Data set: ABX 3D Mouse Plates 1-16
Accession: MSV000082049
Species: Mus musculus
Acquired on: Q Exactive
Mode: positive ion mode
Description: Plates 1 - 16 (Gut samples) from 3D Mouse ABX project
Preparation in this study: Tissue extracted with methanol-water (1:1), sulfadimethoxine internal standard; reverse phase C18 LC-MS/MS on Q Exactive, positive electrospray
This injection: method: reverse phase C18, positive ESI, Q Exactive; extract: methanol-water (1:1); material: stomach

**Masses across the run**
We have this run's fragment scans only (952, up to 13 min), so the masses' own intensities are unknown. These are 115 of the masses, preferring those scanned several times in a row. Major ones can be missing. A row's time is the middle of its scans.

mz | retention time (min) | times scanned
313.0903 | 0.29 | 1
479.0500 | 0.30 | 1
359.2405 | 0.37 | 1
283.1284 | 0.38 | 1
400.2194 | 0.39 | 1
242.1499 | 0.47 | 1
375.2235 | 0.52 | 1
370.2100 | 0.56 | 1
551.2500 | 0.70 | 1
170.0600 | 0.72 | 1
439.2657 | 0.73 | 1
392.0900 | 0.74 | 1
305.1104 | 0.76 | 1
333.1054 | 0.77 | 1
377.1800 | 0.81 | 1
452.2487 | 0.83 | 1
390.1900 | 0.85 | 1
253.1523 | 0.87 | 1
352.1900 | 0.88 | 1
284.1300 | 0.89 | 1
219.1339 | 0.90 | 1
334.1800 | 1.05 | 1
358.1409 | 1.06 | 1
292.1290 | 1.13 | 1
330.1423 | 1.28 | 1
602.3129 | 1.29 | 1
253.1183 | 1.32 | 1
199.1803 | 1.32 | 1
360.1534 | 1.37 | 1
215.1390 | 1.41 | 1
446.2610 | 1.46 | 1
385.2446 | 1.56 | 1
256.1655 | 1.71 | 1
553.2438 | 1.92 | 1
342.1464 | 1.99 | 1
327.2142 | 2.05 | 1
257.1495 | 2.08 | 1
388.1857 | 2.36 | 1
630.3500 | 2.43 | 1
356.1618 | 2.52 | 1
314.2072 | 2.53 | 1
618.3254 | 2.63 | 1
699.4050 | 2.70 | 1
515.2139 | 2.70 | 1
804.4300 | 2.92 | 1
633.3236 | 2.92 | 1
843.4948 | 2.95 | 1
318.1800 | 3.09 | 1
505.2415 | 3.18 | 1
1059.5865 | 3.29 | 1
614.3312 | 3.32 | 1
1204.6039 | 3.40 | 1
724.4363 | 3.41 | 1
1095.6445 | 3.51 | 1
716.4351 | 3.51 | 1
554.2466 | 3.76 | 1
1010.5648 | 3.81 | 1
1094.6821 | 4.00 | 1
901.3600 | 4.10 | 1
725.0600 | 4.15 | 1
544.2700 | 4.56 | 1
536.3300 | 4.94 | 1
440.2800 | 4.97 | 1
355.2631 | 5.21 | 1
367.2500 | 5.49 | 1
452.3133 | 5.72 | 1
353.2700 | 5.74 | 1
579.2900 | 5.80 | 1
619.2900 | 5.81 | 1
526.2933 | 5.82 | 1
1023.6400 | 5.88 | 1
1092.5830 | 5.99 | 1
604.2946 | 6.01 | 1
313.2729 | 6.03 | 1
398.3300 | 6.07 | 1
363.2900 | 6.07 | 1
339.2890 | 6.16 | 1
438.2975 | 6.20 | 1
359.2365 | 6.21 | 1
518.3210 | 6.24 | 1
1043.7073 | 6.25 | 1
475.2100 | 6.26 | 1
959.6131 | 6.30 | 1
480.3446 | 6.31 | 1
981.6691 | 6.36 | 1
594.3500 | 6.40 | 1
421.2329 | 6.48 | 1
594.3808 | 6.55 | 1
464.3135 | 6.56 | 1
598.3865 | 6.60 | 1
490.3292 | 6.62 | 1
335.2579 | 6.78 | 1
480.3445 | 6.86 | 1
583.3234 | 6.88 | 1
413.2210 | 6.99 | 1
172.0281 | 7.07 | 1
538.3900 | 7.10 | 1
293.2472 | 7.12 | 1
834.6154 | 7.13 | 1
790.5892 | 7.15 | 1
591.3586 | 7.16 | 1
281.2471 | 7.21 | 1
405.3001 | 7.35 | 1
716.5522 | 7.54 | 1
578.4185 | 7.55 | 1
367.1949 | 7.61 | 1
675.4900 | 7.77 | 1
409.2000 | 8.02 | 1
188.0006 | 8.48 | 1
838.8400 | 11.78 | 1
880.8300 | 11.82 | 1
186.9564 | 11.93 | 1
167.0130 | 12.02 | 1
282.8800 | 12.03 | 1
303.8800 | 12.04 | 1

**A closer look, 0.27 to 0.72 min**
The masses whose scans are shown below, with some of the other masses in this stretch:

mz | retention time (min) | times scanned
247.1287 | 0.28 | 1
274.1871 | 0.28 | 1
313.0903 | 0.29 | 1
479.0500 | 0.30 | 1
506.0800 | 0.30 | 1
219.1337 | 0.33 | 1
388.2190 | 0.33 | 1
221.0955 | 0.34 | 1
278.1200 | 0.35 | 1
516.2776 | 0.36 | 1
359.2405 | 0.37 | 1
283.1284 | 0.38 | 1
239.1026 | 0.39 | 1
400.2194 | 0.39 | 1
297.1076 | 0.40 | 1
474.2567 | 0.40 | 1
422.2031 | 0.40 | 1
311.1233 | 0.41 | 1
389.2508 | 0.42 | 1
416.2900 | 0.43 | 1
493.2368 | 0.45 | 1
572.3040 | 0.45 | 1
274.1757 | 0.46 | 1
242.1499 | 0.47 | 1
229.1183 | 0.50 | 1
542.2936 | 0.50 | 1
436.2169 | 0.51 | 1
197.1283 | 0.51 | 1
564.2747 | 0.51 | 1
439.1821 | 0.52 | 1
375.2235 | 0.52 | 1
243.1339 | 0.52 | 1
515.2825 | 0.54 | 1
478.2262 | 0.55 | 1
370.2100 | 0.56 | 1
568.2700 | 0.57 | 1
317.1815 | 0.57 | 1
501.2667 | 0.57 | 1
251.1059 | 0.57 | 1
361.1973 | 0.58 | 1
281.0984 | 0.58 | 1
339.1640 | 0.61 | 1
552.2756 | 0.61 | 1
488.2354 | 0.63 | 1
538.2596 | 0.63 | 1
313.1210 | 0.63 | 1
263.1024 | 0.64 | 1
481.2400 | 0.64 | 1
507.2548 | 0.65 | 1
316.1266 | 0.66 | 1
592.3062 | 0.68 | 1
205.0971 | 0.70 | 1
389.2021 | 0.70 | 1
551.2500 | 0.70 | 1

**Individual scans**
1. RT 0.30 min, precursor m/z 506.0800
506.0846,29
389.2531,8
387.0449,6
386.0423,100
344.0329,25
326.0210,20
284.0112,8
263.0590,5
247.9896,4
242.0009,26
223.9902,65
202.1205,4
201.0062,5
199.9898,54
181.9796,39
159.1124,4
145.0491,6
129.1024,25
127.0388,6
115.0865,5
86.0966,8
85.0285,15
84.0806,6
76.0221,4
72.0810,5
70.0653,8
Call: Low-mass fragments fit 129.1024 C6H13N2O+, 127.0388 C6H7O3+, 115.0865 C5H11N2O+, 86.0966 C5H12N+, 85.0285 C4H5O2+, 84.0806 C5H10N+, 70.0653 C4H8N+.

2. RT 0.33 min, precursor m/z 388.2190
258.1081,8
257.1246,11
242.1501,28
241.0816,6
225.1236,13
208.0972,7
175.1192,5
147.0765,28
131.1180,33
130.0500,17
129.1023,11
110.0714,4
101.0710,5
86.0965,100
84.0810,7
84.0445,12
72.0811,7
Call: Tentatively Leu-Gln-Gln, CC(C)CC(N)C(=O)NC(CCC(N)=O)C(=O)NC(CCC(N)=O)C(=O)O or a related isomer (C16H29N5O6, [M+H]+). Likely class: Polypeptides.
Peak formulas, by exact mass:
  72.0811: C4H10N+
  84.0445: C4H6NO+
  84.0810: C5H10N+
  86.0965: C5H12N+
  101.0710: C4H9N2O+
  110.0714: C5H8N3+
  129.1023: C6H13N2O+
  130.0500: C5H8NO3+
  131.1180: C6H15N2O+
  147.0765: C5H11N2O3+
  175.1192: C6H15N4O2+
  208.0972: C11H14NO3+
  225.1236: C11H17N2O3+
  241.0816: C10H13N2O5+
  242.1501: C11H20N3O3+
  257.1246: C10H17N4O4+
  258.1081: C10H16N3O5+
Candidates for C16H29N5O6 [M+H]+, with the chance of each:
  Leu-Gln-Gln, CC(C)CC(N)C(=O)NC(CCC(N)=O)C(=O)NC(CCC(N)=O)C(=O)O 0.18
  none of these 0.82

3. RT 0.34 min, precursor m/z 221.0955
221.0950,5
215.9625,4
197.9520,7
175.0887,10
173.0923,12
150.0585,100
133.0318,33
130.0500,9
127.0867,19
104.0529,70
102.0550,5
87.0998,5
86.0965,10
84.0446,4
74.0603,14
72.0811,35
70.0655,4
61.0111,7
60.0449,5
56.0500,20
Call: Tentatively Alanyl-methionine, CSCCC(NC(=O)C(C)N)C(=O)O or a related isomer (C8H16N2O3S, [M+H]+). Likely class: Carboxylic acids and derivatives.
Peak formulas, by exact mass:
  56.0500: C3H6N+
  60.0449: C2H6NO+
  61.0111: C2H5S+
  70.0655: C4H8N+
  72.0811: C4H10N+
  74.0603: C3H8NO+
  84.0446: C4H6NO+
  86.0965: C5H12N+
  102.0550: C4H8NO2+
  104.0529: C4H10NS+
  127.0867: C6H11N2O+ loss of C2H6O2S
  130.0500: C5H8NO3+ loss of C3H9NS
  133.0318: C5H9O2S+ loss of C3H8N2O
  150.0585: C5H12NO2S+ loss of C3H5NO
  173.0923: C7H13N2O3+ loss of CH4S
  221.0950: C8H17N2O3S+ (precursor)

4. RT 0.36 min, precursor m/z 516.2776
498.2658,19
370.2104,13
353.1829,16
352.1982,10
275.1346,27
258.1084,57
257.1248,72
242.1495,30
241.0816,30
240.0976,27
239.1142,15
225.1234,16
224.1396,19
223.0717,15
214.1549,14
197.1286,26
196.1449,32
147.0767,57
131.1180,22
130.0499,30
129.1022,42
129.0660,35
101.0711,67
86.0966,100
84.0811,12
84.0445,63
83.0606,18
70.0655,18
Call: Ion C21H38N7O8+, likely [M+H]+ of C21H37N7O8; structure open. Likely class: Polypeptides.
Peak formulas, by exact mass:
  70.0655: C4H8N+
  83.0606: C4H7N2+
  84.0445: C4H6NO+
  84.0811: C5H10N+
  86.0966: C5H12N+
  101.0711: C4H9N2O+
  129.0660: C5H9N2O2+
  129.1022: C6H13N2O+
  130.0499: C5H8NO3+
  131.1180: C6H15N2O+
  147.0767: C5H11N2O3+
  196.1449: C10H18N3O+
  197.1286: C10H17N2O2+
  214.1549: C10H20N3O2+
  223.0717: C10H11N2O4+
  224.1396: C11H18N3O2+
  225.1234: C11H17N2O3+
  239.1142: C10H15N4O3+
  240.0976: C10H14N3O4+
  241.0816: C10H13N2O5+
  242.1495: C11H20N3O3+
  257.1248: C10H17N4O4+
  258.1084: C10H16N3O5+
  275.1346: C10H19N4O5+
  353.1829: C16H25N4O5+
  498.2658: C21H36N7O7+ loss of H2O

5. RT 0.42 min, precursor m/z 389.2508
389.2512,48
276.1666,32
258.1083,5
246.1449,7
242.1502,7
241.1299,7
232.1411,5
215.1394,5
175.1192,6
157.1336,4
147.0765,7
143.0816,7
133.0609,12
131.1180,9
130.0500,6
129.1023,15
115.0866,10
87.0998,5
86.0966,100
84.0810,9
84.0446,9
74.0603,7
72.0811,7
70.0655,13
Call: Best ion formula, uncertain: C16H33N6O5+.
Peak formulas, by exact mass:
  70.0655: C4H8N+
  72.0811: C4H10N+
  74.0603: C3H8NO+
  84.0446: C4H6NO+
  84.0810: C5H10N+
  86.0966: C5H12N+
  115.0866: C5H11N2O+
  129.1023: C6H13N2O+
  130.0500: C5H8NO3+
  131.1180: C6H15N2O+
  133.0609: C4H9N2O3+
  143.0816: C6H11N2O2+
  147.0765: C5H11N2O3+
  157.1336: C8H17N2O+
  175.1192: C6H15N4O2+
  215.1394: C10H19N2O3+
  232.1411: C8H18N5O3+
  241.1299: C10H17N4O3+
  242.1502: C11H20N3O3+
  246.1449: C10H20N3O4+
  258.1083: C10H16N3O5+
  276.1666: C10H22N5O4+
  389.2512: C16H33N6O5+ (precursor)

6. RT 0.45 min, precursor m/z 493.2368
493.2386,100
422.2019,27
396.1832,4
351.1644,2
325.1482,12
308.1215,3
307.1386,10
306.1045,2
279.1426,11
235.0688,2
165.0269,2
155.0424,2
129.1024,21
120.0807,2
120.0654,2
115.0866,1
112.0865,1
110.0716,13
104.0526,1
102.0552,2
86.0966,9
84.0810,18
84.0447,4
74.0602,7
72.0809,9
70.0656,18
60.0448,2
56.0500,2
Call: Ion C20H34N6NaO7+, likely [M+Na]+ of C20H34N6O7; structure open. Likely class: Polypeptides.
Peak formulas, by exact mass:
  56.0500: C3H6N+
  60.0448: C2H6NO+
  70.0656: C4H8N+
  72.0809: C4H10N+
  74.0602: C3H8NO+
  84.0447: C4H6NO+
  84.0810: C5H10N+
  86.0966: C5H12N+
  102.0552: C4H8NO2+
  110.0716: C5H8N3+
  112.0865: C5H10N3+
  115.0866: C5H11N2O+
  120.0654: C4H10NO3+
  120.0807: C8H10N+
  129.1024: C6H13N2O+
  155.0424: C4H8N2NaO3+
  165.0269: C5H6N2NaO3+
  235.0688: C9H12N2NaO4+
  279.1426: C11H20N4NaO3+
  306.1045: C9H16N5O7+
  307.1386: C12H20N4NaO4+
  351.1644: C14H24N4NaO5+
  422.2019: C17H29N5NaO6+ loss of C3H5NO
  493.2386: C20H34N6NaO7+ (precursor)

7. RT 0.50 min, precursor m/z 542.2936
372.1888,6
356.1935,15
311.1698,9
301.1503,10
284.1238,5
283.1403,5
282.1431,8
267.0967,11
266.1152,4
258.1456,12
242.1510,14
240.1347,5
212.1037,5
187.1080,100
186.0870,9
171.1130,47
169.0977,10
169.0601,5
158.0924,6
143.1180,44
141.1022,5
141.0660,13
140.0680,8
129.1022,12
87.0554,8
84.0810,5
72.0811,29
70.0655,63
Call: Ion C23H40N7O8+, likely [M+H]+ of C23H39N7O8; structure open. Likely class: Polypeptides.
Peak formulas, by exact mass:
  70.0655: C4H8N+
  72.0811: C4H10N+
  84.0810: C5H10N+
  87.0554: C3H7N2O+
  129.1022: C6H13N2O+
  141.0660: C6H9N2O2+
  141.1022: C7H13N2O+
  143.1180: C7H15N2O+
  158.0924: C6H12N3O2+
  169.0601: C7H9N2O3+
  169.0977: C8H13N2O2+
  171.1130: C8H15N2O2+
  186.0870: C7H12N3O3+
  187.1080: C8H15N2O3+
  212.1037: C9H14N3O3+
  240.1347: C11H18N3O3+
  242.1510: C11H20N3O3+
  266.1152: C13H12N7+
  283.1403: C12H19N4O4+
  284.1238: C12H18N3O5+
  301.1503: C12H21N4O5+
  311.1698: C13H27O8+
  356.1935: C15H26N5O5+
  372.1888: C15H26N5O6+

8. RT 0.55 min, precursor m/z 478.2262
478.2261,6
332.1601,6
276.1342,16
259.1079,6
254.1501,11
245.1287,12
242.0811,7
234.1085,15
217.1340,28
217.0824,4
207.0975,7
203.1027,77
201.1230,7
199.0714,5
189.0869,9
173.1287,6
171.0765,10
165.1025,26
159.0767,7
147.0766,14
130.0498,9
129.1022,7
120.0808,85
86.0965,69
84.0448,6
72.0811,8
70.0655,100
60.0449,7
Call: Ion C20H33N5NaO7+, likely [M+Na]+ of C20H33N5O7; structure open. Likely class: Polypeptides. This ion alone may not settle the call.
Peak formulas, by exact mass:
  60.0449: C2H6NO+
  70.0655: C4H8N+
  72.0811: C4H10N+
  84.0448: C4H6NO+
  86.0965: C5H12N+
  120.0808: C8H10N+
  129.1022: C6H13N2O+
  130.0498: C5H8NO3+
  147.0766: C5H11N2O3+
  159.0767: C6H11N2O3+
  165.1025: C9H13N2O+
  171.0765: C7H11N2O3+
  173.1287: C8H17N2O2+
  189.0869: C7H13N2O4+
  199.0714: C8H11N2O4+
  201.1230: C9H17N2O3+
  203.1027: C8H15N2O4+
  207.0975: C7H15N2O5+
  217.0824: C8H13N2O5+
  217.1340: C13H17N2O+
  234.1085: C8H16N3O5+
  242.0811: C14H12NO3+
  245.1287: C14H17N2O2+
  254.1501: C12H20N3O3+
  259.1079: C14H15N2O3+
  276.1342: C14H18N3O3+
  332.1601: C17H22N3O4+
  478.2261: C20H33N5NaO7+ (precursor)

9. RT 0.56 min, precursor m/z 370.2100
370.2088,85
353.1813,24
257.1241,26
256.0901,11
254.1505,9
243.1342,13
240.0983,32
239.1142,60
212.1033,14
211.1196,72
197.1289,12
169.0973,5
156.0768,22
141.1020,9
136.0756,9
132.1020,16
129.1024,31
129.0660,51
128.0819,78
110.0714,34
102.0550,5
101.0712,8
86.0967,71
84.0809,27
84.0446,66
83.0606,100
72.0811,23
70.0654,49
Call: Best ion formula, uncertain: C16H28N5O5+.
Peak formulas, by exact mass:
  70.0654: C4H8N+
  72.0811: C4H10N+
  83.0606: C4H7N2+
  84.0446: C4H6NO+
  84.0809: C5H10N+
  86.0967: C5H12N+
  101.0712: C4H9N2O+
  102.0550: C4H8NO2+
  110.0714: C5H8N3+
  128.0819: C5H10N3O+
  129.0660: C5H9N2O2+
  129.1024: C6H13N2O+
  132.1020: C6H14NO2+
  136.0756: C8H10NO+
  141.1020: C7H13N2O+
  156.0768: C6H10N3O2+
  169.0973: C8H13N2O2+
  197.1289: C10H17N2O2+
  211.1196: C9H15N4O2+
  212.1033: C9H14N3O3+
  239.1142: C10H15N4O3+
  240.0983: C10H14N3O4+
  243.1342: C11H19N2O4+
  254.1505: C12H20N3O3+
  257.1241: C10H17N4O4+
  353.1813: C16H25N4O5+ loss of NH3
  370.2088: C16H28N5O5+ (precursor)

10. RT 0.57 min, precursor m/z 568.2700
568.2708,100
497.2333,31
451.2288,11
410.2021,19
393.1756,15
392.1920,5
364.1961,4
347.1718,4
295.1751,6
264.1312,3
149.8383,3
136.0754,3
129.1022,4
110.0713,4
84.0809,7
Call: Low-mass fragments fit 129.1022 C6H13N2O+, 110.0713 C5H8N3+, 84.0809 C5H10N+. Commonly read as 84.0809 (lysine or pipecolate immonium), though other structures fit.

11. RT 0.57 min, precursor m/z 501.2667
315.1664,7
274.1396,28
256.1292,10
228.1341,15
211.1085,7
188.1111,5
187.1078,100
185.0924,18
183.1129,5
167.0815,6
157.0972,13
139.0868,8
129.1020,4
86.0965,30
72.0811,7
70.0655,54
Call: Best ion formula, uncertain: C21H37N6O8+. Likely class: Polypeptides.
Peak formulas, by exact mass:
  70.0655: C4H8N+
  72.0811: C4H10N+
  86.0965: C5H12N+
  129.1020: C6H13N2O+
  139.0868: C7H11N2O+
  157.0972: C7H13N2O2+
  167.0815: C8H11N2O2+
  183.1129: C9H15N2O2+
  185.0924: C8H13N2O3+
  187.1078: C8H15N2O3+
  211.1085: C10H15N2O3+
  228.1341: C10H18N3O3+
  256.1292: C11H18N3O4+
  274.1396: C11H20N3O5+
  315.1664: C13H23N4O5+

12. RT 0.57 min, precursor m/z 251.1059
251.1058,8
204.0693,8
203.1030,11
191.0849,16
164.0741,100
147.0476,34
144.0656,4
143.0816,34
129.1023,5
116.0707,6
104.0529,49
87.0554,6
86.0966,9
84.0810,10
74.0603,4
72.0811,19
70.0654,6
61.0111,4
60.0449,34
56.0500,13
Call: Ion C9H19N2O4S+, likely [M+H]+ of C9H18N2O4S; structure open. Likely class: Carboxylic acids and derivatives.
Peak formulas, by exact mass:
  56.0500: C3H6N+
  60.0449: C2H6NO+
  61.0111: C2H5S+
  70.0654: C4H8N+
  72.0811: C4H10N+
  74.0603: C3H8NO+
  84.0810: C5H10N+
  86.0966: C5H12N+
  87.0554: C3H7N2O+
  104.0529: C4H10NS+
  116.0707: C5H10NO2+
  129.1023: C6H13N2O+
  143.0816: C6H11N2O2+
  144.0656: C6H10NO3+
  147.0476: C6H11O2S+
  164.0741: C6H14NO2S+ loss of C3H5NO2
  191.0849: C7H15N2O2S+ loss of C2H4O2
  203.1030: C8H15N2O4+ loss of CH4S
  204.0693: C8H14NO3S+ loss of CH5NO
  251.1058: C9H19N2O4S+ (precursor)
Candidates for C9H18N2O4S [M+H]+, with the chance of each:
  COC(=O)C(CCSC)NC(=O)C(N)CO (in silico) 0.19
  none of these 0.81

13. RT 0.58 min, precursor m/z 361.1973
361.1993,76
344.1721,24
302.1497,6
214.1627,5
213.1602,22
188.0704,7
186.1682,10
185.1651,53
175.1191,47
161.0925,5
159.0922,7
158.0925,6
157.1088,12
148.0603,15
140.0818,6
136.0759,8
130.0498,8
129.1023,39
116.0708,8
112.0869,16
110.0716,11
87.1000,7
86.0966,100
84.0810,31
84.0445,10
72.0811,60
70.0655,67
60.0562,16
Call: Best ion formula, uncertain: C17H25N6O3+. Likely class: Carboxylic acids and derivatives.
Peak formulas, by exact mass:
  70.0655: C4H8N+
  72.0811: C4H10N+
  84.0445: C4H6NO+
  84.0810: C5H10N+
  86.0966: C5H12N+
  110.0716: C5H8N3+
  112.0869: C5H10N3+
  116.0708: C5H10NO2+
  129.1023: C6H13N2O+
  130.0498: C5H8NO3+
  136.0759: C8H10NO+
  140.0818: C6H10N3O+
  157.1088: C6H13N4O+
  158.0925: C6H12N3O2+
  159.0922: C10H11N2+
  161.0925: C6H13N2O3+
  175.1191: C6H15N4O2+
  185.1651: C10H21N2O+
  188.0704: C11H10NO2+
  213.1602: C11H21N2O2+
  302.1497: C16H20N3O3+ loss of CH5N3
  344.1721: C17H22N5O3+ loss of NH3
  361.1993: C17H25N6O3+ (precursor)
Candidates for C17H24N6O3 [M+H]+, with the chance of each:
  N=C(N)NCCCC(N)C(=O)NC(Cc1c[nH]c2ccccc12)C(=O)O 0.39
  tryptophylarginine, NC(N)=NCCCC(NC(=O)C(N)Cc1c[nH]c2ccccc12)C(=O)O 0.03
  none of these 0.58

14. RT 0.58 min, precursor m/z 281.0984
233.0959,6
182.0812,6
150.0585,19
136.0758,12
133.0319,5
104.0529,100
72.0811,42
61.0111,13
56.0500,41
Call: Tentatively H-met-met-oh, CSCCC(N)C(=O)NC(CCSC)C(=O)O or a related isomer (C10H20N2O3S2, [M+H]+). Likely class: Carboxylic acids and derivatives.
Peak formulas, by exact mass:
  56.0500: C3H6N+
  61.0111: C2H5S+
  72.0811: C4H10N+
  104.0529: C4H10NS+
  133.0319: C5H9O2S+
  136.0758: C8H10NO+
  150.0585: C5H12NO2S+
  233.0959: C9H17N2O3S+ loss of CH4S

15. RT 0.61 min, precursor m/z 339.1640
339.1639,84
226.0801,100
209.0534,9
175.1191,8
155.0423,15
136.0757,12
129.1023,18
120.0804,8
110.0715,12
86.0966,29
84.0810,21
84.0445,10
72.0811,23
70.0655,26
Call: Best ion formula, uncertain: C13H24N4NaO5+.
Peak formulas, by exact mass:
  70.0655: C4H8N+
  72.0811: C4H10N+
  84.0445: C4H6NO+
  84.0810: C5H10N+
  86.0966: C5H12N+
  110.0715: C5H8N3+
  120.0804: C8H10N+
  129.1023: C6H13N2O+
  136.0757: C8H10NO+
  155.0423: C4H8N2NaO3+
  175.1191: C6H15N4O2+
  209.0534: C7H10N2NaO4+
  226.0801: C7H13N3NaO4+
  339.1639: C13H24N4NaO5+ (precursor)

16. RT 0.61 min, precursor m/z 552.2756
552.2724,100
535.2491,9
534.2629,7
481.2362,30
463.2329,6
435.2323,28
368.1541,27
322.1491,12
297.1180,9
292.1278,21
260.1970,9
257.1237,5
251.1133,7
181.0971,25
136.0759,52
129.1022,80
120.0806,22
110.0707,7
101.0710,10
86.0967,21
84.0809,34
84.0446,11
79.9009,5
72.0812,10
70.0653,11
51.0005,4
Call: Candidate ion formulas, none certain: C22H37F3N7O6+, score 0.53; C27H42N3O7S+, score 0.12. Top candidate: [M+H]+ of C22H36F3N7O6. Under C22H37F3N7O6+: peaks explained: 535.2491 C22H34F3N6O6+, 534.2629 C22H35F3N7O5+, 481.2362 C22H31F2N6O4+, 368.1541 C13H21F3N5O4+, 322.1491 C12H19F3N5O2+, 297.1180 C10H16F3N4O3+, 292.1278 C12H17F3N3O2+, 260.1970 C12H26N3O3+, 251.1133 C11H15N4O3+, 181.0971 C9H13N2O2+, 136.0759 C8H10NO+, 129.1022 C6H13N2O+, 120.0806 C8H10N+, 110.0707 C5H8N3+, 101.0710 C4H9N2O+, 86.0967 C5H12N+, 84.0809 C5H10N+, 84.0446 C4H6NO+, 72.0812 C4H10N+, 70.0653 C4H8N+. Mass differences fit NH3 to 535.2491.

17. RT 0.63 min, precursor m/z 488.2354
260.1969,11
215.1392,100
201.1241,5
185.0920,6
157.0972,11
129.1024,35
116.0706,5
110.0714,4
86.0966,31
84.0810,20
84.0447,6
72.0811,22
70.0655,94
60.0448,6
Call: Ion C20H34N5O9+, likely [M+H]+ of C20H33N5O9; structure open.
Peak formulas, by exact mass:
  60.0448: C2H6NO+
  70.0655: C4H8N+
  72.0811: C4H10N+
  84.0447: C4H6NO+
  84.0810: C5H10N+
  86.0966: C5H12N+
  110.0714: C5H8N3+
  116.0706: C5H10NO2+
  129.1024: C6H13N2O+
  157.0972: C7H13N2O2+
  185.0920: C8H13N2O3+
  201.1241: C9H17N2O3+
  215.1392: C10H19N2O3+
  260.1969: C12H26N3O3+

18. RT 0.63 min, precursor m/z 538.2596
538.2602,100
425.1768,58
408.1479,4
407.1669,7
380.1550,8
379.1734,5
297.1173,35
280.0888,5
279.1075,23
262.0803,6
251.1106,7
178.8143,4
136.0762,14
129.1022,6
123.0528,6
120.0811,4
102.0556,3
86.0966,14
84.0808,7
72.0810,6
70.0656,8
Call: Low-mass fragments fit 136.0762 C8H10NO+, 129.1022 C6H13N2O+, 120.0811 C8H10N+, 102.0556 C4H8NO2+, 86.0966 C5H12N+, 84.0808 C5H10N+, 72.0810 C4H10N+, 70.0656 C4H8N+. Commonly read as 136.0762 (tyrosine immonium), 86.0966 (leucine or isoleucine immonium), though other structures fit.

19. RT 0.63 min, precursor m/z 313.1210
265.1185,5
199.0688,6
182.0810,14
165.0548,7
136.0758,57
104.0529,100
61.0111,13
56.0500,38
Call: [M+H]+ of C14H20N2O4S; probably Methionyl-tyrosine, CSCCC(N)C(=O)NC(Cc1ccc(O)cc1)C(=O)O or a near isomer. Likely class: Carboxylic acids and derivatives.
Peak formulas, by exact mass:
  56.0500: C3H6N+
  61.0111: C2H5S+
  104.0529: C4H10NS+
  136.0758: C8H10NO+
  165.0548: C9H9O3+
  182.0810: C9H12NO3+
  265.1185: C13H17N2O4+ loss of CH4S

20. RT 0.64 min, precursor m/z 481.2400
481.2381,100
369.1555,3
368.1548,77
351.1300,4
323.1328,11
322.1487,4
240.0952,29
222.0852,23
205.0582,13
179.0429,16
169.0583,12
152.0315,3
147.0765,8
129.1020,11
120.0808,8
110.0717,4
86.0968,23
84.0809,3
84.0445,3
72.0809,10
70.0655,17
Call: Best ion formula, uncertain: C19H34N6NaO7+.
Peak formulas, by exact mass:
  70.0655: C4H8N+
  72.0809: C4H10N+
  84.0445: C4H6NO+
  84.0809: C5H10N+
  86.0968: C5H12N+
  110.0717: C5H8N3+
  120.0808: C8H10N+
  129.1020: C6H13N2O+
  147.0765: C5H11N2O3+
  152.0315: C5H7NNaO3+
  169.0583: C5H10N2NaO3+
  179.0429: C6H8N2NaO3+
  205.0582: C8H10N2NaO3+
  222.0852: C8H13N3NaO3+
  240.0952: C8H15N3NaO4+
  322.1487: C12H21N5NaO4+
  323.1328: C12H20N4NaO5+
  368.1548: C13H23N5NaO6+
  481.2381: C19H34N6NaO7+ (precursor)

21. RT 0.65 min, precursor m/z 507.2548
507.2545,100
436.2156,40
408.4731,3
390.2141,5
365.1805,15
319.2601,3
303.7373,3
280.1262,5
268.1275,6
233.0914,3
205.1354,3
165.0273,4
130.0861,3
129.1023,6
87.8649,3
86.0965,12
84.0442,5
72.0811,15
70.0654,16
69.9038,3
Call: Ion C21H36N6NaO7+, likely [M+Na]+ of C21H36N6O7; structure open. Likely class: Polypeptides. This ion alone may not settle the call.
Peak formulas, by exact mass:
  70.0654: C4H8N+
  72.0811: C4H10N+
  84.0442: C4H6NO+
  86.0965: C5H12N+
  129.1023: C6H13N2O+
  130.0861: C6H12NO2+
  165.0273: C5H6N2NaO3+
  233.0914: C12H13N2O3+
  268.1275: C10H19N3NaO4+
  365.1805: C15H26N4NaO5+
  390.2141: C19H28N5O4+
  436.2156: C18H31N5NaO6+ loss of C3H5NO
  507.2545: C21H36N6NaO7+ (precursor)

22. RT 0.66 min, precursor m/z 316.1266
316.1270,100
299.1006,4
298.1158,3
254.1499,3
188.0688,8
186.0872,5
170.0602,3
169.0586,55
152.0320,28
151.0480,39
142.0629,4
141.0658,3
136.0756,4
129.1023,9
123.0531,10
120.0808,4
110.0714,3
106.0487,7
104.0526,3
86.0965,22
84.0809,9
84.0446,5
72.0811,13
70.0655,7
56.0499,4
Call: [M+Na]+ of C14H19N3O4; probably Phe-Gln, NC(=O)CCC(NC(=O)C(N)Cc1ccccc1)C(=O)O or a near isomer. Likely class: Carboxylic acids and derivatives.
Peak formulas, by exact mass:
  56.0499: C3H6N+
  70.0655: C4H8N+
  72.0811: C4H10N+
  84.0446: C4H6NO+
  84.0809: C5H10N+
  86.0965: C5H12N+
  110.0714: C5H8N3+
  120.0808: C8H10N+
  123.0531: C4H8N2NaO+
  129.1023: C6H13N2O+
  136.0756: C8H10NO+
  141.0658: C6H9N2O2+
  142.0629: C8H9NNa+
  151.0480: C5H8N2NaO2+
  152.0320: C5H7NNaO3+
  169.0586: C5H10N2NaO3+
  186.0872: C7H12N3O3+
  188.0688: C9H11NNaO2+
  298.1158: C14H17N3NaO3+ loss of H2O
  299.1006: C14H16N2NaO4+ loss of NH3
  316.1270: C14H19N3NaO4+ (precursor)

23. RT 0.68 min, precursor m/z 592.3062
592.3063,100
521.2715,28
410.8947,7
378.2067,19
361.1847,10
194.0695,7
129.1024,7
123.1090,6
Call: Ion C25H43N7NaO8+, likely [M+Na]+ of C25H43N7O8; structure open. Likely class: Polypeptides. This ion alone may not settle the call.
Peak formulas, by exact mass:
  129.1024: C6H13N2O+
  194.0695: C10H9N3Na+
  592.3063: C25H43N7NaO8+ (precursor)

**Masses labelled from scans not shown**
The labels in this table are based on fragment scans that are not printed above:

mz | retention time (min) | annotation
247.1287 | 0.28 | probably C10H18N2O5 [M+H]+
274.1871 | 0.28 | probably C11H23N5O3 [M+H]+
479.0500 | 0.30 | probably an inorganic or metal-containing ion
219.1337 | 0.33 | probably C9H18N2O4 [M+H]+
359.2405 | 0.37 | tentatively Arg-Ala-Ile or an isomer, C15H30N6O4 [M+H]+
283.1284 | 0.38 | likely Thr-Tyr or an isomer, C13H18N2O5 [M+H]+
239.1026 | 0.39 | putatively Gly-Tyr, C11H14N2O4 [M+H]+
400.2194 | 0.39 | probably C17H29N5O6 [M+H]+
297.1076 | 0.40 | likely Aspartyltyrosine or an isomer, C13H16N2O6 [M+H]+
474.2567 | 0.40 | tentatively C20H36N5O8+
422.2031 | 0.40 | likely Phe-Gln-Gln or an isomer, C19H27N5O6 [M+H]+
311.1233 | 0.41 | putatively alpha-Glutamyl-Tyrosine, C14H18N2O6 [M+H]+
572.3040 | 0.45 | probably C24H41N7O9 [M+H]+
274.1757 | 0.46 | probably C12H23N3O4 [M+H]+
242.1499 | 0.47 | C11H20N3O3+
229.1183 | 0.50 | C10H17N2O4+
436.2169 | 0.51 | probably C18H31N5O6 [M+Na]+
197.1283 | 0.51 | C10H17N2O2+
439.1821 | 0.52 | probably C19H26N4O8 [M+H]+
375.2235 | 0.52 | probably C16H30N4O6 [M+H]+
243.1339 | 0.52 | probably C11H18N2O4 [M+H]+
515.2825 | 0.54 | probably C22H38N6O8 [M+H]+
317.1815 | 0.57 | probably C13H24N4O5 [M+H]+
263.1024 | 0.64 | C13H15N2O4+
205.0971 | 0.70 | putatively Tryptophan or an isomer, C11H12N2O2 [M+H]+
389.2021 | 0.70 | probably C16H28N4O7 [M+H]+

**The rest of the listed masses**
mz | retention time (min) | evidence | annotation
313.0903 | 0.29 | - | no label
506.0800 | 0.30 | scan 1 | no label
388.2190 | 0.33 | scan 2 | tentatively Leu-Gln-Gln or an isomer, C16H29N5O6 [M+H]+
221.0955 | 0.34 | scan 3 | tentatively Alanyl-methionine or an isomer, C8H16N2O3S [M+H]+
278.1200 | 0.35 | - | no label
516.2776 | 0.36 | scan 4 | probably C21H37N7O8 [M+H]+
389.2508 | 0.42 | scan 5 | tentatively C16H33N6O5+
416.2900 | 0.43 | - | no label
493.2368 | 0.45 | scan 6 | probably C20H34N6O7 [M+Na]+
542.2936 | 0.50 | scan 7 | probably C23H39N7O8 [M+H]+
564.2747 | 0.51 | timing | probably [M+Na]+ of the molecule that gives 542.2936 (C23H39N7O8)
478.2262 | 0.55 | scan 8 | probably C20H33N5O7 [M+Na]+
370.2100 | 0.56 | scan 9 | tentatively C16H28N5O5+
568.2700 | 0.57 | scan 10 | no label
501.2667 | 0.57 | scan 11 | tentatively C21H37N6O8+
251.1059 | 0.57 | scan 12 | probably C9H18N2O4S [M+H]+
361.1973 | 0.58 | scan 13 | tentatively C17H25N6O3+
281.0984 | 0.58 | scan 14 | tentatively H-met-met-oh or an isomer, C10H20N2O3S2 [M+H]+
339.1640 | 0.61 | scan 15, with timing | probably [M+Na]+ of the molecule that gives 317.1815 (C13H24N4O5)
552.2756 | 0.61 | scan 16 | no label
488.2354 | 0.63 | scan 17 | probably C20H33N5O9 [M+H]+
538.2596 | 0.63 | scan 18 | no label
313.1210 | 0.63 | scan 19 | likely Methionyl-tyrosine or an isomer, C14H20N2O4S [M+H]+
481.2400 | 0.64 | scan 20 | tentatively C19H34N6NaO7+
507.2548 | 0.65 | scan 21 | probably C21H36N6O7 [M+Na]+
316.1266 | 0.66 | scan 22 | likely Phe-Gln or an isomer, C14H19N3O4 [M+Na]+
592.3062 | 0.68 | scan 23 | probably C25H43N7O8 [M+Na]+
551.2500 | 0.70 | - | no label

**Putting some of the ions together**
- At 0.50 min, 2 masses probably come from one molecule, C23H39N7O8: 542.2936 [M+H]+ and 564.2747 [M+Na]+.
- At 0.57 min, 2 masses probably come from one molecule, C13H24N4O5: 317.1815 [M+H]+ and 339.1640 [M+Na]+.